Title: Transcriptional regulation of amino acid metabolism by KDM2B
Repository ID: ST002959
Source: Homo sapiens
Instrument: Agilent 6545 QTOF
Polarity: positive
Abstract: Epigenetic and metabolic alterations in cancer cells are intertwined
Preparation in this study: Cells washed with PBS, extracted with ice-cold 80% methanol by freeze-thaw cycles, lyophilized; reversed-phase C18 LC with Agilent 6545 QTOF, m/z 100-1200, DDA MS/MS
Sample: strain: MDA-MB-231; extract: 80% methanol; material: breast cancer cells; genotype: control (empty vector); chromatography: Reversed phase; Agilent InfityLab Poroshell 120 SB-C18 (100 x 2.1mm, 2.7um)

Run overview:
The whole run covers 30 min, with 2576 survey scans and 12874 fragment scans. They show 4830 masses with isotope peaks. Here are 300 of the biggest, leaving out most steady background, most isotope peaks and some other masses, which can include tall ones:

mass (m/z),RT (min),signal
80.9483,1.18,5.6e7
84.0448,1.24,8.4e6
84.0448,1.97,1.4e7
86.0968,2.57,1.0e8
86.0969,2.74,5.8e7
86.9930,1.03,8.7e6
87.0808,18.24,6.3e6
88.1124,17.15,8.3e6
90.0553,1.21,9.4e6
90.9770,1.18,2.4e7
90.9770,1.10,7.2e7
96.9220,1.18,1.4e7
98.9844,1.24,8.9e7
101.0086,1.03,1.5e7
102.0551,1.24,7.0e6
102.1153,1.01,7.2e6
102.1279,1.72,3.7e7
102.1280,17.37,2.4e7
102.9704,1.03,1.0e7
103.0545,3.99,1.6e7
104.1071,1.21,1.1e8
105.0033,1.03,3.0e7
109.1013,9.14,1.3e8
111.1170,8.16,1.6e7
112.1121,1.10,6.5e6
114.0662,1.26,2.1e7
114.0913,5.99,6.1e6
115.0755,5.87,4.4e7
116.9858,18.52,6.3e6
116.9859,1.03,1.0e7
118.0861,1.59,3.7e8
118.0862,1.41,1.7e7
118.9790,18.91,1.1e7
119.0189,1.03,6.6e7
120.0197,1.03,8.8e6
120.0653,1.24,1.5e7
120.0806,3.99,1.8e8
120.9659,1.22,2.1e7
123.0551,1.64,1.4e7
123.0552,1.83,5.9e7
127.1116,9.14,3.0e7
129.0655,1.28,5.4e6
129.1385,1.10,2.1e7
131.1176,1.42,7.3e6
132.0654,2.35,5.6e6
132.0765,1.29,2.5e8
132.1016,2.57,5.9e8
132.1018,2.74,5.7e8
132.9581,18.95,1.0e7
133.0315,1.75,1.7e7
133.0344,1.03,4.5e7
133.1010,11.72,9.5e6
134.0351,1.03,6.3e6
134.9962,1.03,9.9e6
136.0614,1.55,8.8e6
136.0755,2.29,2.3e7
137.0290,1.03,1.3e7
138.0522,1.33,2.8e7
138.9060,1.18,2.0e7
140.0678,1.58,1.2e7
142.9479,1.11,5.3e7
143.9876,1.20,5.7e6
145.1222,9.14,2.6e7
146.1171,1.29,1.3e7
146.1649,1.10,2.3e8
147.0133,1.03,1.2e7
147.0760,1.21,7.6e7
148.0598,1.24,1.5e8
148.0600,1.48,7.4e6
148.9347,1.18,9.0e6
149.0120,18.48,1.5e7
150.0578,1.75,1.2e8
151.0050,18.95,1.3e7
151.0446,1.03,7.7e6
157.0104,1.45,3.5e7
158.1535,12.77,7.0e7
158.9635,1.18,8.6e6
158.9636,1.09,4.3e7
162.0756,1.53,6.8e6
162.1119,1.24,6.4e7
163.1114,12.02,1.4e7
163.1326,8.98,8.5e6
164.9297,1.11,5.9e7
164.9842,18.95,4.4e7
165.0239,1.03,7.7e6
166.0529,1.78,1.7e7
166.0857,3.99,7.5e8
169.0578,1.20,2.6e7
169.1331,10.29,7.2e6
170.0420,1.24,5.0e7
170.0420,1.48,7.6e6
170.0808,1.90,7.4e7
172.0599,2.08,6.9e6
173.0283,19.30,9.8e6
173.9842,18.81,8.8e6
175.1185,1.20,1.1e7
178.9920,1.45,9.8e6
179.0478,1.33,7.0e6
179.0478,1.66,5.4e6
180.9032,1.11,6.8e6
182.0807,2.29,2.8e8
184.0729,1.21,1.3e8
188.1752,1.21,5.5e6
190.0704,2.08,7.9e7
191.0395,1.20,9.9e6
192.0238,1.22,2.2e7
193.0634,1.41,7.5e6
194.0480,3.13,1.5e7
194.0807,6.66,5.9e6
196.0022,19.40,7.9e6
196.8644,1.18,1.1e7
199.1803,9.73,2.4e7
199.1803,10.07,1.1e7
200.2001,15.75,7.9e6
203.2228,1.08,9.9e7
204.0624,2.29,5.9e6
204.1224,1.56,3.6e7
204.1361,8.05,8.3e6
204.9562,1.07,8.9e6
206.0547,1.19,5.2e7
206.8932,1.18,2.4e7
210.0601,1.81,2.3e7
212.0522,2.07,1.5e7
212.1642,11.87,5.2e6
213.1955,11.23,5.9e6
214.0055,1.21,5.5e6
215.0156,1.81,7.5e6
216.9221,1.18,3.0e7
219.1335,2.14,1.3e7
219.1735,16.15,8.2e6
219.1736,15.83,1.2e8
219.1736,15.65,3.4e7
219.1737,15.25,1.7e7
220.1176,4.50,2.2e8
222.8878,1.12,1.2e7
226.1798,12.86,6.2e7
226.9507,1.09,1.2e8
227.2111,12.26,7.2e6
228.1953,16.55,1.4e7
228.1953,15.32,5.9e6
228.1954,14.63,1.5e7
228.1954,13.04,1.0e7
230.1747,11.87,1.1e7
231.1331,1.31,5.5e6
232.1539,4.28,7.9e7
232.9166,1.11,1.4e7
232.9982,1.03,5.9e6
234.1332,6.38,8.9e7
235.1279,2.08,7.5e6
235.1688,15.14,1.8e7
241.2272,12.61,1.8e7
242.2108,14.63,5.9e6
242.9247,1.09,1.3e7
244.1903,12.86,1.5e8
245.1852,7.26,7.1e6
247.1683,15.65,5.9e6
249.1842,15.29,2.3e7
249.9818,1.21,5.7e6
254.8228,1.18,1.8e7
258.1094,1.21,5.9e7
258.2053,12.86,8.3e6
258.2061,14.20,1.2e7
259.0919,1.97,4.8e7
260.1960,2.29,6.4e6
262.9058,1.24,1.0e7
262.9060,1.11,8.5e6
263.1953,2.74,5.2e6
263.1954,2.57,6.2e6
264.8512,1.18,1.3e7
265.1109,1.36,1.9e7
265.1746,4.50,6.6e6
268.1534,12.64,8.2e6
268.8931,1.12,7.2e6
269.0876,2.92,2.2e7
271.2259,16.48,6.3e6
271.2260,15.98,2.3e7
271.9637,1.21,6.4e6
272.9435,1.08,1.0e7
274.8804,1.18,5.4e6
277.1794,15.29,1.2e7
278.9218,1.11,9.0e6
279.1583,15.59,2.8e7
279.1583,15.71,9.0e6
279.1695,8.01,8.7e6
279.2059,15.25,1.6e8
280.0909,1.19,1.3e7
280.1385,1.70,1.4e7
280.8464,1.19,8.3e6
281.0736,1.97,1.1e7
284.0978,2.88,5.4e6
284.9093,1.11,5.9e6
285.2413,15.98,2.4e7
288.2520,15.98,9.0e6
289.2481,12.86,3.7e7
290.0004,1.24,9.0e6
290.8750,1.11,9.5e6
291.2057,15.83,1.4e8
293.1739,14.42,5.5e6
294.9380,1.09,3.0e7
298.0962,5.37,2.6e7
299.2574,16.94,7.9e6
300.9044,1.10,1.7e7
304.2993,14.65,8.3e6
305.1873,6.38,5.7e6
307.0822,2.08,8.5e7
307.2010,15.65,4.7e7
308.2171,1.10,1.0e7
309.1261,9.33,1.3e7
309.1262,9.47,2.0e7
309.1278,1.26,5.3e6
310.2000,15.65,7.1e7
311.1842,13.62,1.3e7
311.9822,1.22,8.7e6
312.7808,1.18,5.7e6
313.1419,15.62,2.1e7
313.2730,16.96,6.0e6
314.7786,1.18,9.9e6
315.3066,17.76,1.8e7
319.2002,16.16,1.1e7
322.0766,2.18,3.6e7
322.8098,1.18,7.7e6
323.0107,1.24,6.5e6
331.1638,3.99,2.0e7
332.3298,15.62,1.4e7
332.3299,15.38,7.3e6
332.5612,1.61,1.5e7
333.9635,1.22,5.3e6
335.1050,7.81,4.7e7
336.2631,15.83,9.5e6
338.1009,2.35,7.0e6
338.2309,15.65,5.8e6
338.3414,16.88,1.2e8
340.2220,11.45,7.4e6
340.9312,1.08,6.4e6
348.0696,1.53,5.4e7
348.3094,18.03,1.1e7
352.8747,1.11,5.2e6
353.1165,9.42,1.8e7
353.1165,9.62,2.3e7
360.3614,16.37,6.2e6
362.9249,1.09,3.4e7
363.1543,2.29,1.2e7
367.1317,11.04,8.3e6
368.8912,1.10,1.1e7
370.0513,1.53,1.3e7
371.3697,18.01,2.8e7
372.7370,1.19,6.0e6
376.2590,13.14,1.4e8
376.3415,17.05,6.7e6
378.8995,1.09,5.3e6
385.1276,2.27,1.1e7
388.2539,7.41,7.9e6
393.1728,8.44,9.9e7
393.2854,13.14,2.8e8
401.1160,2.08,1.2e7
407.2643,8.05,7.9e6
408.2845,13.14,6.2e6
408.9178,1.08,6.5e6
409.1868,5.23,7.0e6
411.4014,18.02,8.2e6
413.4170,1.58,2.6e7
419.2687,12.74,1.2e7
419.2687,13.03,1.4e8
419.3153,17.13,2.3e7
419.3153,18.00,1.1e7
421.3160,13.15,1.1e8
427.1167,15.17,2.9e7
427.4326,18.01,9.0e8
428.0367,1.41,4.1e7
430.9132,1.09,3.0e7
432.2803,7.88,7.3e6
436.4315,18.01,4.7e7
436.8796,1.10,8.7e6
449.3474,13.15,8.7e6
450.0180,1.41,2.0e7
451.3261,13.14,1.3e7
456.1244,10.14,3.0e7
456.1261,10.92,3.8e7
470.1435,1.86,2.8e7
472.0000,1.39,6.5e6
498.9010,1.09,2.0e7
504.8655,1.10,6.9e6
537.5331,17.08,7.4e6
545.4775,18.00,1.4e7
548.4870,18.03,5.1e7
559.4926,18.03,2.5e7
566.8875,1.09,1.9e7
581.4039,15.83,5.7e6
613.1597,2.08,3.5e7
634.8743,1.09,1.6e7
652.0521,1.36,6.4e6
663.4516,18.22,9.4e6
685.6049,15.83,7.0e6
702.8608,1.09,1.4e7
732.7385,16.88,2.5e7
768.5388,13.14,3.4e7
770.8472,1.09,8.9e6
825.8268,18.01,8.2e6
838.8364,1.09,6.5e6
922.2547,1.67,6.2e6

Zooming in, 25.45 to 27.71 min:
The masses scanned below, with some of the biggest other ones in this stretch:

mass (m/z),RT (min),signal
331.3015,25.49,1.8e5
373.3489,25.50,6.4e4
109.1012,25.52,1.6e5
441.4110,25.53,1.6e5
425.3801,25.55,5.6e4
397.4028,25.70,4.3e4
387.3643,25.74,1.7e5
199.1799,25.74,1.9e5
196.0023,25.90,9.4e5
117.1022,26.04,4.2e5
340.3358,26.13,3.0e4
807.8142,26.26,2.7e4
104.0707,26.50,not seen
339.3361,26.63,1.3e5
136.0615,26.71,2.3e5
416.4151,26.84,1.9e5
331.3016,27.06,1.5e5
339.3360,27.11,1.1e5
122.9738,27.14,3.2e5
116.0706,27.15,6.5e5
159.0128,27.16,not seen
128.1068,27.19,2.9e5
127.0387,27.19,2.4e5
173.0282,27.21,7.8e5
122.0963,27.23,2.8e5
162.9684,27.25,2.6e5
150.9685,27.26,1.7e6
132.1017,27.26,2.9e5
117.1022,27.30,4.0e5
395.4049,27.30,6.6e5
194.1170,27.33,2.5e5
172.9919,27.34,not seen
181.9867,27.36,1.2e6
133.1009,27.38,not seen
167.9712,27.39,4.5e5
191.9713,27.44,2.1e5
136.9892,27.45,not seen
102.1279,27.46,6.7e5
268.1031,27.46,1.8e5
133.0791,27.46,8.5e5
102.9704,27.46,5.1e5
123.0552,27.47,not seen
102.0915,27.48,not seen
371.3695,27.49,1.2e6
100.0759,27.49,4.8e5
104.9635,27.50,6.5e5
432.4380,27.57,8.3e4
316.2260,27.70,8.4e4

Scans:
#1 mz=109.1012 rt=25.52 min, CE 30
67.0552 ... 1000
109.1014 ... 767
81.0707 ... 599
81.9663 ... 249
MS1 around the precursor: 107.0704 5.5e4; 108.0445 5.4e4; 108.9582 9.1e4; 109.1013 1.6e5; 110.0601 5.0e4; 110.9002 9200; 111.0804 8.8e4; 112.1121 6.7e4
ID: Mass differences fit C2H4 to 81.0707, C3H6 to 67.0552. Best ion formula, uncertain: C8H13+.

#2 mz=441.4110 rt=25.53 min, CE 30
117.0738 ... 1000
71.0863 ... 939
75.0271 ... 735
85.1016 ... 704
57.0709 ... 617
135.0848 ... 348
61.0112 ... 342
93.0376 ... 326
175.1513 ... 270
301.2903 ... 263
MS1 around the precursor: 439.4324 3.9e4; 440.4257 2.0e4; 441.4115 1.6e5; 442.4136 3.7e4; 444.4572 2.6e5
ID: Low-mass fragments fit 85.1016 C6H13+. No formula scored well. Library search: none.

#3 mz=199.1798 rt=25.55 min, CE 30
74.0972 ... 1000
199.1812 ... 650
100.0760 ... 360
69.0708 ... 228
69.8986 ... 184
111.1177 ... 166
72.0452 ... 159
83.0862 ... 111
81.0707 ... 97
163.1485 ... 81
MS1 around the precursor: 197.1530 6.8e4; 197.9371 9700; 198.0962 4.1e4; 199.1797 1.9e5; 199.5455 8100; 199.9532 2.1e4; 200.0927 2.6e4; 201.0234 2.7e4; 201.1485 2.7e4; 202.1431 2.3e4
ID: C11H23N2O+; most likely C11H22N2O as [M+H]+. No structure assigned.
Candidates for C11H22N2O [M+H]+, with the chance of each:
3-cyclohexyl-1,1-diethylurea, CCN(CC)C(=O)NC1CCCCC1 (20%)
none of these (80%)

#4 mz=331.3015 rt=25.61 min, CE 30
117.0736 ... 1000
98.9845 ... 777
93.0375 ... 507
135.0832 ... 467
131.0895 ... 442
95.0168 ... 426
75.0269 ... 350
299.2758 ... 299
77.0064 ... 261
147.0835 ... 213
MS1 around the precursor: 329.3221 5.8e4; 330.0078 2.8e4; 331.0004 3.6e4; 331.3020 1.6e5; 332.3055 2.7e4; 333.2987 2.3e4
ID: No formula scored well. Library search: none.

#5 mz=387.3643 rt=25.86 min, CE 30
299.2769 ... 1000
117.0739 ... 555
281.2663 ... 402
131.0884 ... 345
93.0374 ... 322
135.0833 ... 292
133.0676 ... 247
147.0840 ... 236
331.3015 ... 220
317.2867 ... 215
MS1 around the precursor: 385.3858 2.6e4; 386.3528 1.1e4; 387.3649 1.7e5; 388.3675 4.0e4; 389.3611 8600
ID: No formula scored well. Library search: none.

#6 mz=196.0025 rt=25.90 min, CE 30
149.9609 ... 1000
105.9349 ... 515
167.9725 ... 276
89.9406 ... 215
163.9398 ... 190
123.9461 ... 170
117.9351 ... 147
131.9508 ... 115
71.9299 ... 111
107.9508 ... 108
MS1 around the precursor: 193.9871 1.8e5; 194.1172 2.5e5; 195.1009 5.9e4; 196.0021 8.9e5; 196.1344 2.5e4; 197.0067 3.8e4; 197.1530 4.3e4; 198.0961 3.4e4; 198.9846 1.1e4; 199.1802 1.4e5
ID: Likely inorganic or metal-containing ion.

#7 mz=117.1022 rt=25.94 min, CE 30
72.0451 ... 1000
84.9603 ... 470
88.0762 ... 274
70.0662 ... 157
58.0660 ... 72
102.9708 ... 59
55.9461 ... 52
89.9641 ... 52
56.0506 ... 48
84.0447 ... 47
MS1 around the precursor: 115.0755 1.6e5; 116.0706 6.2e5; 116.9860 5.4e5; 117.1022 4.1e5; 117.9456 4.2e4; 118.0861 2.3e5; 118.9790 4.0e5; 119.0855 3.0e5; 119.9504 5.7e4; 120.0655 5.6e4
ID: Mass differences fit C2H7N to 72.0451. Tentatively Tetramethylurea, CN(C)C(=O)N(C)C (C5H12N2O, [M+H]+). This scan alone may not settle the call. The spectrum may be mixed.
Candidates for C5H12N2O [M+H]+, with the chance of each:
Tetramethylurea, CN(C)C(=O)N(C)C (61%)
none of these (39%)

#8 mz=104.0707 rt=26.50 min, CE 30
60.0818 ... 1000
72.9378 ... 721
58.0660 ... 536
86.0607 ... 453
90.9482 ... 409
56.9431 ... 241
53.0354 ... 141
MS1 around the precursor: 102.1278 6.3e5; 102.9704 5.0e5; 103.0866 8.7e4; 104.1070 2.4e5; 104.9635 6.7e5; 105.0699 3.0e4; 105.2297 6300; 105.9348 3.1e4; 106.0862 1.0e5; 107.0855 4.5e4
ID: Mass differences fit H2O to 86.0607, CO2 to 60.0818, CH2O2 to 58.0660. Best ion formula, uncertain: C4H10NO2+. Another ion of the same compound would help confirm this.

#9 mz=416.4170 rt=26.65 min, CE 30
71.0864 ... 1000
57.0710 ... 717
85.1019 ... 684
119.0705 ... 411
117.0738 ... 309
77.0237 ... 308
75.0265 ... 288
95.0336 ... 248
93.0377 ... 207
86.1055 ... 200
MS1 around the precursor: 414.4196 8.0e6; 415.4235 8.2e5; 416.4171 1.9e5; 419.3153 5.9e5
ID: Low-mass fragments fit 119.0705 C5H11O3+, 85.1019 C6H13+, 77.0237 C2H5O3+. No formula scored well. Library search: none.

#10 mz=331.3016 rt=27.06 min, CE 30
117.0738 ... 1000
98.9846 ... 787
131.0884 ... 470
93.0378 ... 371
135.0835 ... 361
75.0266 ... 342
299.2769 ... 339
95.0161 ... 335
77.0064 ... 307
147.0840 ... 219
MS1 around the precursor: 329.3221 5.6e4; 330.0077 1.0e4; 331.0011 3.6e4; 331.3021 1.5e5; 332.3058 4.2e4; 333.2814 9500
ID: Mass differences fit CH4O to 299.2769. No formula scored well. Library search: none.

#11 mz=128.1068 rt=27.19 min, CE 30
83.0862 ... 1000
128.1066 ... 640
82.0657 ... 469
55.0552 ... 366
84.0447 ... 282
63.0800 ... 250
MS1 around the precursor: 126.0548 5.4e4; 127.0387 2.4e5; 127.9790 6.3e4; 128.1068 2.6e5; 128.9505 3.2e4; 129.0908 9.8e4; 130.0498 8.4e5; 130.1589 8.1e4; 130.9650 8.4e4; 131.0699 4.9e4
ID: Mass differences fit CH3NO to 83.0862, C2H6O to 82.0657. C7H14NO+; most likely C7H13NO as [M+H]+. No structure assigned.
Candidates for C7H13NO [M+H]+, with the chance of each:
N-Cyclohexylformamide, O=CNC1CCCCC1 (48%)
Cyclohexanecarboxamide, NC(=O)C1CCCCC1 (31%)
4,5,5-trimethylpyrrolidin-2-one, CC1CC(=O)NC1(C)C (4%)
none of these (17%)

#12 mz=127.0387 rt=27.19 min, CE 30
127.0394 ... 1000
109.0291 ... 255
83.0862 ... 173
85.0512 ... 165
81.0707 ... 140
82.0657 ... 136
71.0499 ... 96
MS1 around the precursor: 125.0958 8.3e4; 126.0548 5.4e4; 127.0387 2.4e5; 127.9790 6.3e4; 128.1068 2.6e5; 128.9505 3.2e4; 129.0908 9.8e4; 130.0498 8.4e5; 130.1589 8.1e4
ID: Mass differences fit H2O to 109.0291. Best ion formula, uncertain: C6H7O3+.

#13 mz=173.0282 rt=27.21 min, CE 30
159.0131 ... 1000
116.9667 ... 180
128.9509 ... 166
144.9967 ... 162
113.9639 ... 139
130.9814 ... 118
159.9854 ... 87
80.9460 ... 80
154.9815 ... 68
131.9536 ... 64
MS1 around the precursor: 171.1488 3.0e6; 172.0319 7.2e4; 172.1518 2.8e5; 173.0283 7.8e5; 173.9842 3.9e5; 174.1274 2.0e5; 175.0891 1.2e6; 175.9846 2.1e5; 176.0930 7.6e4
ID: Likely inorganic or metal-containing ion.

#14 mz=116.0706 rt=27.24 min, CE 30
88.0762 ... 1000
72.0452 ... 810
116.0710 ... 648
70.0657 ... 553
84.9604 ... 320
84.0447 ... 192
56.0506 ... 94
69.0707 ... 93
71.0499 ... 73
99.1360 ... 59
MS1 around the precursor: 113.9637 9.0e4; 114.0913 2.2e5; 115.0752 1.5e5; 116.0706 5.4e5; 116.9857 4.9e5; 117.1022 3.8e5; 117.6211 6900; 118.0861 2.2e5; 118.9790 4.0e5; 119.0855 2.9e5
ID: Mass differences fit CO to 88.0762, CH4O to 84.0447, CH2O2 to 70.0657. C5H10NO2+; most likely C5H9NO2 as [M+H]+. No structure assigned.

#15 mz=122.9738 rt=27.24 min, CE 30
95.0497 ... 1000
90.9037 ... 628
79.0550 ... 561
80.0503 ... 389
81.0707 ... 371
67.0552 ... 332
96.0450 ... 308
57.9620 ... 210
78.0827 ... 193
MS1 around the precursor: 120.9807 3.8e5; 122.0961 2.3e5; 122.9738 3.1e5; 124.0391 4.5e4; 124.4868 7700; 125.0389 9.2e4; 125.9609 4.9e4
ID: No formula scored well. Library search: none.

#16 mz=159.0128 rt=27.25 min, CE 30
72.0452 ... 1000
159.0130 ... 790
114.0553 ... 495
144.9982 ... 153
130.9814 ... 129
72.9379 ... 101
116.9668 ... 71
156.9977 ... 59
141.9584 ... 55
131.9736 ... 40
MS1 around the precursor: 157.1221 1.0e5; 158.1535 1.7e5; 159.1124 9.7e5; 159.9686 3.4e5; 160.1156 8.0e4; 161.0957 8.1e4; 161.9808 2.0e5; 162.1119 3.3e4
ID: Likely inorganic or metal-containing ion. This scan alone may not settle the call.

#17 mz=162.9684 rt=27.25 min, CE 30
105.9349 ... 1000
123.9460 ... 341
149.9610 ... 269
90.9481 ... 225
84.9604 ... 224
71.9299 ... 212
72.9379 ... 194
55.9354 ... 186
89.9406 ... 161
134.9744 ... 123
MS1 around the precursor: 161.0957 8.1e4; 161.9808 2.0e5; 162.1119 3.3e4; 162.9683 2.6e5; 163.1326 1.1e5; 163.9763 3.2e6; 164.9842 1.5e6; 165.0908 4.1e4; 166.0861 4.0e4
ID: Likely inorganic or metal-containing ion.

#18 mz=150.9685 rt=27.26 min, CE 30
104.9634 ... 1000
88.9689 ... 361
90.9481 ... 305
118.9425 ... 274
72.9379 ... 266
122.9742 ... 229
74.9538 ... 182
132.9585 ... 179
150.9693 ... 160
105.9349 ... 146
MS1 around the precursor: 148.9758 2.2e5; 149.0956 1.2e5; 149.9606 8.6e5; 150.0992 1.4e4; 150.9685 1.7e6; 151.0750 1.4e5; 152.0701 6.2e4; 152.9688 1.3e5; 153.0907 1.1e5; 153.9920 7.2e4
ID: Likely inorganic or metal-containing ion.

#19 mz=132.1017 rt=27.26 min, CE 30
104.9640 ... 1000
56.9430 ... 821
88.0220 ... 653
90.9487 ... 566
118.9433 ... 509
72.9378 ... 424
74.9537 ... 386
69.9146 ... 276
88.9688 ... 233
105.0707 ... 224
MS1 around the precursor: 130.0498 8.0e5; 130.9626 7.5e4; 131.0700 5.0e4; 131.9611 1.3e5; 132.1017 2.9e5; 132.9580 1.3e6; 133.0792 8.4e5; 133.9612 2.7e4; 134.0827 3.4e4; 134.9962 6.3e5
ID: Composition C6H14NO2+; not identified further. Some main peaks are unassigned, so the spectrum may be mixed.

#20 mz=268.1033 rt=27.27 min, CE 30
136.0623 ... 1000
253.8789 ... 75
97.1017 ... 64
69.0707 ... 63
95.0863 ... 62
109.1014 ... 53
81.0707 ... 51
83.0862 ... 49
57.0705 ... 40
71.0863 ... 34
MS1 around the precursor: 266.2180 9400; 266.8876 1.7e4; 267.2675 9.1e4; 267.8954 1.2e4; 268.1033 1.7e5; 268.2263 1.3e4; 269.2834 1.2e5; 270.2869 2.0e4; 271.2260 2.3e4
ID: Mass differences fit C5H8O4 to 136.0623. Tentatively Adenosine, Nc1ncnc2c1ncn2C1OC(CO)C(O)C1O (C10H13N5O4, [M+H]+). Class: Purine nucleosides.
Candidates for C10H13N5O4 [M+H]+, with the chance of each:
Adenosine, Nc1ncnc2c1ncn2C1OC(CO)C(O)C1O (54%)
none of these (46%)

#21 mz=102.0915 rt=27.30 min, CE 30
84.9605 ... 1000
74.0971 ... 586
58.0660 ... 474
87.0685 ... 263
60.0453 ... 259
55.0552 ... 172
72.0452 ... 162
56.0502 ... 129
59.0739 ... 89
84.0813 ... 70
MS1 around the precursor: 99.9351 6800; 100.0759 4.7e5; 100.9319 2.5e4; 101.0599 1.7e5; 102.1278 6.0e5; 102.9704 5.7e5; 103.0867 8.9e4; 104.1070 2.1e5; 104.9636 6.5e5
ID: Mass differences fit CO to 74.0971, C3H6 to 60.0453, C2H6O to 56.0502. Best ion formula, uncertain: C5H12NO+.

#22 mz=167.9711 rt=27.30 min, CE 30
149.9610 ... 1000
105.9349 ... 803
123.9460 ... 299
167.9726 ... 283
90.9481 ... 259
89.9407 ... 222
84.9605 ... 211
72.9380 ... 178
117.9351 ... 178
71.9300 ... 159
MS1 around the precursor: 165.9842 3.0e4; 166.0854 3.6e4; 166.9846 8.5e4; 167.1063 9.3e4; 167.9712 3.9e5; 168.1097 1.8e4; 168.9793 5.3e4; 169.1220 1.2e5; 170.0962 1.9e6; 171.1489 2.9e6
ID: Likely inorganic or metal-containing ion.

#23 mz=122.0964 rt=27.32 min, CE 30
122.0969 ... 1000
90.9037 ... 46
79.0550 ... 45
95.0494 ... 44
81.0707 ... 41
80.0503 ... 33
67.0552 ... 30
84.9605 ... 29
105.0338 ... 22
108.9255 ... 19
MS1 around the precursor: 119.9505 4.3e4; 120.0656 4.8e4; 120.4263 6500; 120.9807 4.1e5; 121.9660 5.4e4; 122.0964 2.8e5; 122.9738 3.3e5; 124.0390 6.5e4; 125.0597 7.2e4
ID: Mass differences fit C3H6 to 80.0503. Composition C8H12N+; not identified further.

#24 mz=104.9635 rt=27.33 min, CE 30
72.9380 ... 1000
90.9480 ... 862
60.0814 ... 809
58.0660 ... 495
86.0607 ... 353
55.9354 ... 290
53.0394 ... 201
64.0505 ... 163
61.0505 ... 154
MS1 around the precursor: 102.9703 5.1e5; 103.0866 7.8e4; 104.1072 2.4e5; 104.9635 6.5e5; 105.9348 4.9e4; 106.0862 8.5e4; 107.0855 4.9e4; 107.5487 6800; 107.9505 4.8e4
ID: Probably not a sample metabolite as such: iron adduct ion, FeCH5O2+.

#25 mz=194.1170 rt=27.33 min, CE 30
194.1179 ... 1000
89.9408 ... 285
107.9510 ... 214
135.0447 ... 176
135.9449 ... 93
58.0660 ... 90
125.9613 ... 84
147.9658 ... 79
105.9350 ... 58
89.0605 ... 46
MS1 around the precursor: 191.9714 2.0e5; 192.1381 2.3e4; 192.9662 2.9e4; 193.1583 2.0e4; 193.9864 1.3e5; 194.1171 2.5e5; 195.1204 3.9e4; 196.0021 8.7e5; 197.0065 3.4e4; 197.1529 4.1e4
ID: Mass differences fit C3H9N to 135.0447. Best ion formula, uncertain: C11H16NO2+.

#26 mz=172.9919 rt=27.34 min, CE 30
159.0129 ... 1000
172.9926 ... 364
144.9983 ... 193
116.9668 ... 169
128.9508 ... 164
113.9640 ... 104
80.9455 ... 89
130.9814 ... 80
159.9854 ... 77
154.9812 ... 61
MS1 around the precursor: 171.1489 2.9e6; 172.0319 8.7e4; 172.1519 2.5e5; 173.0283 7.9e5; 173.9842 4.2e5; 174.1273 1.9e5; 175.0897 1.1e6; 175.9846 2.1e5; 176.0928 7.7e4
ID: Likely inorganic or metal-containing ion.

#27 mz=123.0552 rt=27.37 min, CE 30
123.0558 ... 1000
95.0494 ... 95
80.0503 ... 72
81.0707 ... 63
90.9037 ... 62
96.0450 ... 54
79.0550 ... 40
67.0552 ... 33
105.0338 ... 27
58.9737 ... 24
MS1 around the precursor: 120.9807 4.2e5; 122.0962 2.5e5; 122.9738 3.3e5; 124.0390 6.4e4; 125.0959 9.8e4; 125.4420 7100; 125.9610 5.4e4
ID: Mass differences fit HCN to 96.0450, HNCO to 80.0503. Composition C6H7N2O+; not identified further.

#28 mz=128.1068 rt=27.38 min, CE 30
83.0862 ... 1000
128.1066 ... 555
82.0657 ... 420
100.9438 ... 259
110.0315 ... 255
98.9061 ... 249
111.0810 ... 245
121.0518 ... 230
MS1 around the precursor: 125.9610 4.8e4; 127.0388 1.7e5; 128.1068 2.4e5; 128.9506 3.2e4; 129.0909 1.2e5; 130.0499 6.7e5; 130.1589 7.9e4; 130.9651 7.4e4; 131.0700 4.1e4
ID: Mass differences fit NH3 to 111.0810, CH3NO to 83.0862, C2H6O to 82.0657. C7H14NO+; most likely C7H13NO as [M+H]+. No structure assigned.
Candidates for C7H13NO [M+H]+, with the chance of each:
Cyclohexanecarboxamide, NC(=O)C1CCCCC1 (44%)
N-Cyclohexylformamide, O=CNC1CCCCC1 (7%)
2-amino-1-methylcyclopentane-1-carbaldehyde, CC1(C=O)CCCC1N (3%)
none of these (46%)

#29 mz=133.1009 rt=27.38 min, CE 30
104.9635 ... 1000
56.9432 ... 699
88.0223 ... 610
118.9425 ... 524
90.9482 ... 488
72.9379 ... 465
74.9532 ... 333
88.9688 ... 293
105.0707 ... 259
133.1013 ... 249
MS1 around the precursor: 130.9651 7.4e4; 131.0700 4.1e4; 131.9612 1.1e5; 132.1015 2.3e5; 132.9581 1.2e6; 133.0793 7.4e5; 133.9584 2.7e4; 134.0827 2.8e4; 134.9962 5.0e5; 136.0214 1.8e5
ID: Likely inorganic or metal-containing ion.

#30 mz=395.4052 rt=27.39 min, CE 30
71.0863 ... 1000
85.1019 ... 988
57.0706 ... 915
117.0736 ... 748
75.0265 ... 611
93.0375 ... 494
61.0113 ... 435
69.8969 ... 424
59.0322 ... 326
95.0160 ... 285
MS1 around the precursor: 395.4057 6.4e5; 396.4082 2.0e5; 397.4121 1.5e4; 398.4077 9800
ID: Low-mass fragments fit 85.1019 C6H13+. No formula scored well. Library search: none.

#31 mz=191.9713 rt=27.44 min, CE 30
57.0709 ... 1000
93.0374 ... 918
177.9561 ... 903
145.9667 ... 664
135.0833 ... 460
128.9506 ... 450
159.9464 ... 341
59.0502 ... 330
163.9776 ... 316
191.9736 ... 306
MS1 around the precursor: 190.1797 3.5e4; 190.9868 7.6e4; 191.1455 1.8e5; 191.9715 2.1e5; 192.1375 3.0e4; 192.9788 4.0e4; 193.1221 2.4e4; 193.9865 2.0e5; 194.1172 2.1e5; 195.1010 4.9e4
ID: Likely inorganic or metal-containing ion.

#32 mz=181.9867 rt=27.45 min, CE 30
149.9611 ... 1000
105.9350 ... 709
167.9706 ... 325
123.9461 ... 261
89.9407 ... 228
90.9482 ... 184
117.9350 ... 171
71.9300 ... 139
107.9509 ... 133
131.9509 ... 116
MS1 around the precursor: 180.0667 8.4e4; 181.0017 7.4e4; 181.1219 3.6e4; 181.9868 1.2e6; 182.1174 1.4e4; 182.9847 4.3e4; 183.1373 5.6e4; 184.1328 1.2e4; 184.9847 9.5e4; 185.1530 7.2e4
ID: Likely inorganic or metal-containing ion.

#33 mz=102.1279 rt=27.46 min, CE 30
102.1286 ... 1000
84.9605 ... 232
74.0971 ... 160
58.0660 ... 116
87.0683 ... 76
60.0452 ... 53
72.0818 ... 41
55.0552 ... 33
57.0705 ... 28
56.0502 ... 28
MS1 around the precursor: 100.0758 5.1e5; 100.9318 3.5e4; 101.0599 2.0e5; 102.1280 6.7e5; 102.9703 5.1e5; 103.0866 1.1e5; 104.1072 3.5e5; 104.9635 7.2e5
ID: Mass differences fit C2H4 to 74.0971, C2H7N to 57.0705. Best ion formula, uncertain: C6H16N+.

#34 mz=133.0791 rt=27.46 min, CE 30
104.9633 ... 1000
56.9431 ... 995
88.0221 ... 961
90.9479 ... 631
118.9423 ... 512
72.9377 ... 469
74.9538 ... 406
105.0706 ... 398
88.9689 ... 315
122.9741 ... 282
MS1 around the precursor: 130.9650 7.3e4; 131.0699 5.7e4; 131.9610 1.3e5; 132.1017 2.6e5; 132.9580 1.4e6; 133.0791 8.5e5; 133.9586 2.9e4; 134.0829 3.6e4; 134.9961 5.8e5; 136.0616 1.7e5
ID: Mass differences fit C2H7N to 88.0221. Best ion formula, uncertain: C5H13N2S+. Some main peaks are unassigned, so the spectrum may be mixed. The spectrum may be mixed.

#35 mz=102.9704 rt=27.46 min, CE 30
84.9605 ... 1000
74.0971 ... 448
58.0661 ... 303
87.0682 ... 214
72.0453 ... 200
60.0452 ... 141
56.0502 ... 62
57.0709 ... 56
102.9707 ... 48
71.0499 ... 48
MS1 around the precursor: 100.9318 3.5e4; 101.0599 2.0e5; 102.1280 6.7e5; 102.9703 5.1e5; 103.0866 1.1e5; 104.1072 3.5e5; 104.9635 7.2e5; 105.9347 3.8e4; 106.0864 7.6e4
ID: Mass differences fit H2O to 84.9605. No formula scored well. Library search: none.

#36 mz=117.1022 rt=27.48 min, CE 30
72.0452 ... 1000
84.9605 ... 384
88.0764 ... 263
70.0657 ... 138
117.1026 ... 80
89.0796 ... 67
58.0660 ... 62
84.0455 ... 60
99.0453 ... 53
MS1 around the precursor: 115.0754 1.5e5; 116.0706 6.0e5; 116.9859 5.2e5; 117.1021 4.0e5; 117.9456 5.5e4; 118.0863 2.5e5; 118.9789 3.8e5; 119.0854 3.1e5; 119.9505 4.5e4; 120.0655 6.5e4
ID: Mass differences fit C2H7N to 72.0452. C5H13N2O+; most likely C5H12N2O as [M+H]+. No structure assigned. The spectrum may be mixed.
Candidates for C5H12N2O [M+H]+, with the chance of each:
Tetramethylurea, CN(C)C(=O)N(C)C (56%)
none of these (44%)

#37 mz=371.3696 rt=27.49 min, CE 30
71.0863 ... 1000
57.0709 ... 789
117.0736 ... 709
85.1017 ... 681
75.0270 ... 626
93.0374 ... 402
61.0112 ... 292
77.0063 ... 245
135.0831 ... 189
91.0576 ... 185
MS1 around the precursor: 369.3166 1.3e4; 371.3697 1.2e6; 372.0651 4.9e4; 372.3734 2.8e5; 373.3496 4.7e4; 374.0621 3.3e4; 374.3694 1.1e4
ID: Low-mass fragments fit 85.1017 C6H13+, 71.0863 C5H11+. No formula scored well. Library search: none.

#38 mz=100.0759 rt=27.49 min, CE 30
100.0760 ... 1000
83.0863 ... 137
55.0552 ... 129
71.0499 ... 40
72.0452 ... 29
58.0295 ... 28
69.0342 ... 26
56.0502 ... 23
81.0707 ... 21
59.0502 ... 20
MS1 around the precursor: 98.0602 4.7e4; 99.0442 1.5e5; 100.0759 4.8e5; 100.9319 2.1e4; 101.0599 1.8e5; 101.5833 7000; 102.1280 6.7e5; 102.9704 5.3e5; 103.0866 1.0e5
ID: Mass differences fit C2H4 to 72.0452, CH5N to 69.0342, C3H6 to 58.0295, CH3NO to 55.0552. Low-mass fragments fit 69.0342 C4H5O+. No formula scored well. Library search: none.

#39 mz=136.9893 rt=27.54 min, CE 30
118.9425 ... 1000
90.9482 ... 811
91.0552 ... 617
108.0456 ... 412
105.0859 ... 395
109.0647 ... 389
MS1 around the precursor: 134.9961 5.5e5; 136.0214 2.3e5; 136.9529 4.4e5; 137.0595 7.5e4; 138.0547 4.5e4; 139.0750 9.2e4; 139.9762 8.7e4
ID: Likely inorganic or metal-containing ion. This scan alone may not settle the call.

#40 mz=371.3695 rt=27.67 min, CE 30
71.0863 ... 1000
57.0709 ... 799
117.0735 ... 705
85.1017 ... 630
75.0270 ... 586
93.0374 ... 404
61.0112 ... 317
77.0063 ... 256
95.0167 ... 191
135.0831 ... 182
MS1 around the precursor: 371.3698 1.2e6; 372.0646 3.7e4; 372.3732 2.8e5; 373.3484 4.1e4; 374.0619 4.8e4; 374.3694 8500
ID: Low-mass fragments fit 85.1017 C6H13+, 71.0863 C5H11+. No formula scored well. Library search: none.

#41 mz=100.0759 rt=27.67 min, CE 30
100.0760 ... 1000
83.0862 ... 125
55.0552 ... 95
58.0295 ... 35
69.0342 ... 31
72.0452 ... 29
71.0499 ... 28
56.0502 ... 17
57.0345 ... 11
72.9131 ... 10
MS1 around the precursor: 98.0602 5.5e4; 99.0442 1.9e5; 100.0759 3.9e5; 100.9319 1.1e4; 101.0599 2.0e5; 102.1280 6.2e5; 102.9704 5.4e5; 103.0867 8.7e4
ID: Mass differences fit C2H4 to 72.0452, CH5N to 69.0342, C3H6 to 58.0295, CH3NO to 55.0552. Best ion formula, uncertain: C5H10NO+.

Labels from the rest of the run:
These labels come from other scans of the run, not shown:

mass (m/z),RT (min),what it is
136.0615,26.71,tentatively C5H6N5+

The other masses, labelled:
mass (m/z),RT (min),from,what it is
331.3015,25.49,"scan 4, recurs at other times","unassigned (perhaps background, or a peak's tail)"
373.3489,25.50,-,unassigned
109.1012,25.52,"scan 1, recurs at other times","tentatively C8H13+ (perhaps background, or a peak's tail)"
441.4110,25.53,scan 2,unassigned
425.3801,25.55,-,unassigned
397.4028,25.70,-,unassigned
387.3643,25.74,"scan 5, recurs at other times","unassigned (perhaps background, or a peak's tail)"
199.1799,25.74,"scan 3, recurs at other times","probably C11H22N2O [M+H]+ (perhaps background, or a peak's tail)"
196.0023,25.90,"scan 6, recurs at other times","probably an inorganic or metal-containing ion (perhaps background, or a peak's tail)"
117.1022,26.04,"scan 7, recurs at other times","tentatively Tetramethylurea, C5H12N2O [M+H]+ (the spectrum may be mixed) (perhaps background, or a peak's tail)"
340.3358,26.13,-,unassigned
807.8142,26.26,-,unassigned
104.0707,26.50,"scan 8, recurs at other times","tentatively C4H10NO2+ (not in the survey scan, so doubtful) (perhaps background, or a peak's tail)"
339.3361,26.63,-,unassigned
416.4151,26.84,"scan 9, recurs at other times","unassigned (perhaps background, or a peak's tail)"
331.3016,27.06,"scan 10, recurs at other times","unassigned (perhaps background, or a peak's tail)"
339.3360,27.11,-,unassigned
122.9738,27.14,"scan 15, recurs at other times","unassigned (perhaps background, or a peak's tail)"
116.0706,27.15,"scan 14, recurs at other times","probably C5H9NO2 [M+H]+ (perhaps background, or a peak's tail)"
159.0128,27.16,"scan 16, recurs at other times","probably an inorganic or metal-containing ion (not in the survey scan, so doubtful) (perhaps background, or a peak's tail)"
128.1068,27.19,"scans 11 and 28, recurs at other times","probably C7H13NO [M+H]+ (perhaps background, or a peak's tail)"
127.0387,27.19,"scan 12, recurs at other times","tentatively C6H7O3+ (perhaps background, or a peak's tail)"
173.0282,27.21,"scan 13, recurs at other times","probably an inorganic or metal-containing ion (perhaps background, or a peak's tail)"
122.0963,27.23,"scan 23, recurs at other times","probably C8H12N+ (perhaps background, or a peak's tail)"
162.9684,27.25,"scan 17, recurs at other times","probably an inorganic or metal-containing ion (perhaps background, or a peak's tail)"
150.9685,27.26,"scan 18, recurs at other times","probably an inorganic or metal-containing ion (perhaps background, or a peak's tail)"
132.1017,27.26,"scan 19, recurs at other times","probably C6H14NO2+ (the spectrum may be mixed) (perhaps background, or a peak's tail)"
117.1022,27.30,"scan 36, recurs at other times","probably C5H12N2O [M+H]+ (the spectrum may be mixed) (perhaps background, or a peak's tail)"
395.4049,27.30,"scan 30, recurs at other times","unassigned (perhaps background, or a peak's tail)"
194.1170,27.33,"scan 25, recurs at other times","tentatively C11H16NO2+ (perhaps background, or a peak's tail)"
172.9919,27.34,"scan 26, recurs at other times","probably an inorganic or metal-containing ion (not in the survey scan, so doubtful) (perhaps background, or a peak's tail)"
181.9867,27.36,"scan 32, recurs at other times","probably an inorganic or metal-containing ion (perhaps background, or a peak's tail)"
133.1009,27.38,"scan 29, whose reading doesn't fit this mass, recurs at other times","unassigned (perhaps background, or a peak's tail)"
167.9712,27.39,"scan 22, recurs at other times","probably an inorganic or metal-containing ion (perhaps background, or a peak's tail)"
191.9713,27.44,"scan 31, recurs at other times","probably an inorganic or metal-containing ion (perhaps background, or a peak's tail)"
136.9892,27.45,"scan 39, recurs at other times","probably an inorganic or metal-containing ion (not in the survey scan, so doubtful) (perhaps background, or a peak's tail)"
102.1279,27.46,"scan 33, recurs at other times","tentatively C6H16N+ (perhaps background, or a peak's tail)"
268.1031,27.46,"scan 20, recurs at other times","tentatively Adenosine, C10H13N5O4 [M+H]+ (perhaps background, or a peak's tail)"
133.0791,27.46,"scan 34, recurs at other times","tentatively C5H13N2S+ (the spectrum may be mixed) (perhaps background, or a peak's tail)"
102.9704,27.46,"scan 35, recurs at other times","unassigned (perhaps background, or a peak's tail)"
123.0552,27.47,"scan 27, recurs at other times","probably C6H7N2O+ (not in the survey scan, so doubtful) (perhaps background, or a peak's tail)"
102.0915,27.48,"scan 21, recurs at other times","tentatively C5H12NO+ (not in the survey scan, so doubtful) (perhaps background, or a peak's tail)"
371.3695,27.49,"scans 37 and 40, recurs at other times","unassigned (perhaps background, or a peak's tail)"
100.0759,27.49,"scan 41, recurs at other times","tentatively C5H10NO+ (perhaps background, or a peak's tail)"
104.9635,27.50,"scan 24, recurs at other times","probably an iron adduct ion (perhaps background, or a peak's tail)"
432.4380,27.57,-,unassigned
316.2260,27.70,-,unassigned